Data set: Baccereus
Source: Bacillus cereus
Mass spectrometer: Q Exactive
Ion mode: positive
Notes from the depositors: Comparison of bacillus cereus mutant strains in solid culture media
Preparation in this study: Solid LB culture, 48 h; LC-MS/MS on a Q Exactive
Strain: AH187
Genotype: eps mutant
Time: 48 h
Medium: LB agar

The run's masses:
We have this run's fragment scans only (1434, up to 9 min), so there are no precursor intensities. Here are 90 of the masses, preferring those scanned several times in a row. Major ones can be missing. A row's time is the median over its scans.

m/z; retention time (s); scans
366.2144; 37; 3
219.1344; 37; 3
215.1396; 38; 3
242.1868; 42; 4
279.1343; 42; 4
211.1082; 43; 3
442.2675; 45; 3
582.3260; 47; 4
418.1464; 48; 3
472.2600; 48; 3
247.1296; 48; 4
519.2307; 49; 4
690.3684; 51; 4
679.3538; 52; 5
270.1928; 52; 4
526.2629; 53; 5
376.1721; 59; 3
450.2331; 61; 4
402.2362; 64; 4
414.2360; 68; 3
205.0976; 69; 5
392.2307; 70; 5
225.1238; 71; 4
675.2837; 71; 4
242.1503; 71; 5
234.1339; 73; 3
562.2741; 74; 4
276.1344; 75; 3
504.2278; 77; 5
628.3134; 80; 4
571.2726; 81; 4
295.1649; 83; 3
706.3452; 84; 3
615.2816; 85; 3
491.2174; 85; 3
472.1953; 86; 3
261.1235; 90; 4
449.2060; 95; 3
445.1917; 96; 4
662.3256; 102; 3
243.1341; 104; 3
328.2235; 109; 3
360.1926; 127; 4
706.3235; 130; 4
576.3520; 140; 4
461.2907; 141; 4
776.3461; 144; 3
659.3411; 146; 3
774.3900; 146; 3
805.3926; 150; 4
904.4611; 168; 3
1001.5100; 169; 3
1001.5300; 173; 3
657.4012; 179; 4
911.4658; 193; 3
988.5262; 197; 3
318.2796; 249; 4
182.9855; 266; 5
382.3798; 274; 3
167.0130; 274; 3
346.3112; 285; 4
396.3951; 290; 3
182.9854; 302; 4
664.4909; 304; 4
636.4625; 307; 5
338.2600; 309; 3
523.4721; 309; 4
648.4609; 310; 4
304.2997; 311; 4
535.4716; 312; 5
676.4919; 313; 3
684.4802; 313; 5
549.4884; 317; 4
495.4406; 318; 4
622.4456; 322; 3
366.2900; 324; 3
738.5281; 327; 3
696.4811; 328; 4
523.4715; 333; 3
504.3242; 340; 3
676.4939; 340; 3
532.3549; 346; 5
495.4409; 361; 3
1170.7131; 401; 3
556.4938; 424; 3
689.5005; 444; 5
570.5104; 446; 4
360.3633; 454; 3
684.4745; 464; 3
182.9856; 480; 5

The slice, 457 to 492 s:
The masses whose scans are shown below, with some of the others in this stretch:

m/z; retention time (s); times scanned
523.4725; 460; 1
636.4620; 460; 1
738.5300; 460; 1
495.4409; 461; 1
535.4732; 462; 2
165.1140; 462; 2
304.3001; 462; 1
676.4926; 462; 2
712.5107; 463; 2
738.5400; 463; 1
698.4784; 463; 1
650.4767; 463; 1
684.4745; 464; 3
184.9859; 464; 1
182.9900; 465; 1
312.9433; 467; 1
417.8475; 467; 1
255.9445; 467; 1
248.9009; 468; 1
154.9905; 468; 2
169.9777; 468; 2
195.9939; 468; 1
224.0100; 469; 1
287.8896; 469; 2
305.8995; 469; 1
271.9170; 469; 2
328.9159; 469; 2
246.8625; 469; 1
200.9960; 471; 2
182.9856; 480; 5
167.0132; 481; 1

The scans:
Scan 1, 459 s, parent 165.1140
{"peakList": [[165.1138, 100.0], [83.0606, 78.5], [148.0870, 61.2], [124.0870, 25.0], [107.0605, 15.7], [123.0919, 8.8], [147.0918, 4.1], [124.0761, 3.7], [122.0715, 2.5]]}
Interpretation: Composition C8H13N4+; not identified further. Estimated probability 1.00.
Assigned peaks:
- 165.1138 precursor
- 148.0870 C8H10N3+ loss of NH3
- 124.0870 C6H10N3+ loss of C2H3N
- 123.0919 C7H11N2+ loss of CH2N2
- 107.0605 C6H7N2+ loss of C2H6N2
- 83.0606 C4H7N2+ loss of C4H6N2

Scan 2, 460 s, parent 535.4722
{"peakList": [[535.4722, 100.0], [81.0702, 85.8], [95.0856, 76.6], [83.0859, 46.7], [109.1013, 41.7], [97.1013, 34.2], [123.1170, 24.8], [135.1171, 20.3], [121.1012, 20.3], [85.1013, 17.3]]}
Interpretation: Composition C34H63O4+; not identified further. Estimated probability 0.99. Class: Glycerolipids.
Assigned peaks:
- 535.4722 precursor
- 135.1171 C10H15+
- 123.1170 C9H15+
- 121.1012 C9H13+
- 109.1013 C8H13+
- 97.1013 C7H13+
- 95.0856 C7H11+
- 85.1013 C6H13+
- 83.0859 C6H11+
- 81.0702 C6H9+

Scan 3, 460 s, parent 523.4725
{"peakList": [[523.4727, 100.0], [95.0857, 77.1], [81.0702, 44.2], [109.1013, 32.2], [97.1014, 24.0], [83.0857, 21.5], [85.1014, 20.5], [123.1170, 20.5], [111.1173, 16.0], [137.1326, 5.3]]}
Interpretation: Best ion formula, uncertain: C33H63O4+. Estimated probability 0.66.
Assigned peaks:
- 523.4727 precursor
- 137.1326 C10H17+
- 123.1170 C9H15+
- 111.1173 C8H15+
- 109.1013 C8H13+
- 97.1014 C7H13+
- 95.0857 C7H11+
- 85.1014 C6H13+
- 83.0857 C6H11+
- 81.0702 C6H9+

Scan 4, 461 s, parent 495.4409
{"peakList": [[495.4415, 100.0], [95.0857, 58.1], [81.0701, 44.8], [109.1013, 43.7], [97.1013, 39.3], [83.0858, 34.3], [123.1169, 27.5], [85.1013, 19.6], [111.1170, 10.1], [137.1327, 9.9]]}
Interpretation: Best ion formula, uncertain: C31H59O4+. Estimated probability 0.80.
Assigned peaks:
- 495.4415 precursor
- 137.1327 C10H17+
- 123.1169 C9H15+
- 111.1170 C8H15+
- 109.1013 C8H13+
- 97.1013 C7H13+
- 95.0857 C7H11+
- 85.1013 C6H13+
- 83.0858 C6H11+
- 81.0701 C6H9+

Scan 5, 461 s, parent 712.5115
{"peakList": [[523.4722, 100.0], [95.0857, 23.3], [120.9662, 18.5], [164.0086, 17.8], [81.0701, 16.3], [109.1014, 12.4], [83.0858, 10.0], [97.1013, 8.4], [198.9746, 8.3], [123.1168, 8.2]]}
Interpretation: [M+NH4]+ of PG 30:0, C36H71O10P (rule-based lipid annotation).
Assigned peaks:
- 523.4722 C33H63O4+
- 123.1168 C9H15+
- 109.1014 C8H13+
- 97.1013 C7H13+
- 95.0857 C7H11+
- 83.0858 C6H11+
- 81.0701 C6H9+

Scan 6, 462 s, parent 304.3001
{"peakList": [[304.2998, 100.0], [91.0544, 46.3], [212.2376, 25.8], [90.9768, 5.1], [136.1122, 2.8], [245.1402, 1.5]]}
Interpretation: Benzododecinium, CCCCCCCCCCCC[N+](C)(C)Cc1ccccc1 or a close isomer (C21H38N, [M]+). Estimated probability 0.96. Class: Benzene and substituted derivatives.
Candidates for C21H38N [M]+, with the chance of each:
- Benzododecinium, CCCCCCCCCCCC[N+](C)(C)Cc1ccccc1 49%
- other 51%
Assigned peaks:
- 304.2998 precursor
- 212.2376 C14H30N+ loss of C7H8
- 136.1122 C9H14N+
- 91.0544 C7H7+

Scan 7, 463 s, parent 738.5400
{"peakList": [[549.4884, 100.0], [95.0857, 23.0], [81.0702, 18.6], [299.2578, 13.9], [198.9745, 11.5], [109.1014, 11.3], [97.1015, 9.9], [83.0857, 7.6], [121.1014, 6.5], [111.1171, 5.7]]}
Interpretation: By mass alone: 121.1014 C9H13+, 111.1171 C8H15+, 109.1014 C8H13+, 97.1015 C7H13+, 95.0857 C7H11+, 83.0857 C6H11+, 81.0702 C6H9+.

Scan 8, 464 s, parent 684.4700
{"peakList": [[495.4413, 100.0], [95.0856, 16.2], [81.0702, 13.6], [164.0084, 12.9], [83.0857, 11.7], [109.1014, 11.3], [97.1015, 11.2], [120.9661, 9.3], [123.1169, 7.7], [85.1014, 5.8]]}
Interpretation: By mass alone: 123.1169 C9H15+, 109.1014 C8H13+, 97.1015 C7H13+, 95.0856 C7H11+, 85.1014 C6H13+, 83.0857 C6H11+, 81.0702 C6H9+.

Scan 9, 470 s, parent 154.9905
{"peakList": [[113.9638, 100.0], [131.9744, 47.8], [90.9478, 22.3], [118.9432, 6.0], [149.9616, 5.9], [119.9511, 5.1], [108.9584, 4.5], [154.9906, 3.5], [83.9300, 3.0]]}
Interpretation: Likely inorganic or metal-containing ion. Estimated probability 0.80.

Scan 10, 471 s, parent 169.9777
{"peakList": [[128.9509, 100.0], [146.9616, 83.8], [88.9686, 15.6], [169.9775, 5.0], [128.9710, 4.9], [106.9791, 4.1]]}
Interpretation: Likely inorganic or metal-containing ion. Estimated probability 0.80.

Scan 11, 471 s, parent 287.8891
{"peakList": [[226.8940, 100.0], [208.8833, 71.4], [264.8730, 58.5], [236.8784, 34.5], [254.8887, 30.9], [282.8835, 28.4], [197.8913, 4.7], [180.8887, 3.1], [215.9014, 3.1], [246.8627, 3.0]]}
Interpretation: Likely inorganic or metal-containing ion. Estimated probability 0.80.

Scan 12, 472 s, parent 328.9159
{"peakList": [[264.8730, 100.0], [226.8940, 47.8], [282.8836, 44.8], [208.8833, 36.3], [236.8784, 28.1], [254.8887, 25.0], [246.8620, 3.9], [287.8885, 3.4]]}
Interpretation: Likely inorganic or metal-containing ion. Estimated probability 0.80.

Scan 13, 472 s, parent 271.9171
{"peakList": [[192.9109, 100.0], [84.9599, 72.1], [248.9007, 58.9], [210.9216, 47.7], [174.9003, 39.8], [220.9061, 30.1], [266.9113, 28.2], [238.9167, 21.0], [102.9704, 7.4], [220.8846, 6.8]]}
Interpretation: Likely inorganic or metal-containing ion. Estimated probability 0.80.

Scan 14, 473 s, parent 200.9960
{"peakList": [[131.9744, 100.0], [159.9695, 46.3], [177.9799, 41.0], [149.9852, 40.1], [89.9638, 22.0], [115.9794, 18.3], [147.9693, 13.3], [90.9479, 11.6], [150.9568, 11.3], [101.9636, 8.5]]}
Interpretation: Likely inorganic or metal-containing ion. Estimated probability 0.80.

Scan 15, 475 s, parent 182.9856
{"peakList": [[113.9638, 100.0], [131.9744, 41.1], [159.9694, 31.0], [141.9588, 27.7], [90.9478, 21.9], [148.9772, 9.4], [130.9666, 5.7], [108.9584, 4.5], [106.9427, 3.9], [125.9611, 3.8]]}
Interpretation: Probably not a sample metabolite as such: iron adduct ion, FeC5H7N2O2+. Estimated probability 0.91.

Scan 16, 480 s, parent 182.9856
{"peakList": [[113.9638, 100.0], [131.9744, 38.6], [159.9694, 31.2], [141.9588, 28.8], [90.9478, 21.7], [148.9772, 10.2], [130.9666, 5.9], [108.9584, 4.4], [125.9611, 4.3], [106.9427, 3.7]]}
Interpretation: Likely inorganic or metal-containing ion. Estimated probability 0.80.

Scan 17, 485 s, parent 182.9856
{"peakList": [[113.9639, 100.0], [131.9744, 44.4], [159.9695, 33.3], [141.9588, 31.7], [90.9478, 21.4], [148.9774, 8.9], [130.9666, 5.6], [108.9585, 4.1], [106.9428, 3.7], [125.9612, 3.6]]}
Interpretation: Likely inorganic or metal-containing ion. Estimated probability 0.80.

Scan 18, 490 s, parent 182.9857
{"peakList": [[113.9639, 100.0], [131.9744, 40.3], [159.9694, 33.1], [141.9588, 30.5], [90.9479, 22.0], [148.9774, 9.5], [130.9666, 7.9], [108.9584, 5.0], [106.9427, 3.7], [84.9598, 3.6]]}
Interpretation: Likely inorganic or metal-containing ion. Estimated probability 0.80.

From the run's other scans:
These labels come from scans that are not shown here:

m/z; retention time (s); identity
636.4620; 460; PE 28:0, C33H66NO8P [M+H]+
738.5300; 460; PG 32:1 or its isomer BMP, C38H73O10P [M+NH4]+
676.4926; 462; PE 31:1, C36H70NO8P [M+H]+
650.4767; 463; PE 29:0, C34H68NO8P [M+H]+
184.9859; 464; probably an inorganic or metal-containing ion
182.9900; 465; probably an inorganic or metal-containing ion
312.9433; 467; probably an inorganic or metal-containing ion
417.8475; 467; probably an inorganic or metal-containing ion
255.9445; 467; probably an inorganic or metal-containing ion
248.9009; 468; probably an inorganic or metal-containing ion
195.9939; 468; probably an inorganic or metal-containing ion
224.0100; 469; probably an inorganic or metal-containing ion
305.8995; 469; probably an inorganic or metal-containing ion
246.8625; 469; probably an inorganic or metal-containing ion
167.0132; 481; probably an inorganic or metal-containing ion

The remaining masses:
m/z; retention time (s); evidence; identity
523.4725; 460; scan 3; tentatively C33H63O4+
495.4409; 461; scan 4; tentatively C31H59O4+
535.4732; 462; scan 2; C34H63O4+
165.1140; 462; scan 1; C8H13N4+
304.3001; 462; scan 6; Benzododecinium or an isomer, C21H38N [M]+, usually a lab contaminant
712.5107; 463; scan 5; PG 30:0 or its isomer BMP, C36H71O10P [M+NH4]+
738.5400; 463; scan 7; not assigned
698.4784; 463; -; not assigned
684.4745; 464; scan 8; not assigned
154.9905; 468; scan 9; probably an inorganic or metal-containing ion
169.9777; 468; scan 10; probably an inorganic or metal-containing ion
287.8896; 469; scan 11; probably an inorganic or metal-containing ion
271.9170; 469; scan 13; probably an inorganic or metal-containing ion
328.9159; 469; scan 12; probably an inorganic or metal-containing ion
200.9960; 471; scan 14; probably an inorganic or metal-containing ion
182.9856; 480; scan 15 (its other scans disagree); probably an iron adduct ion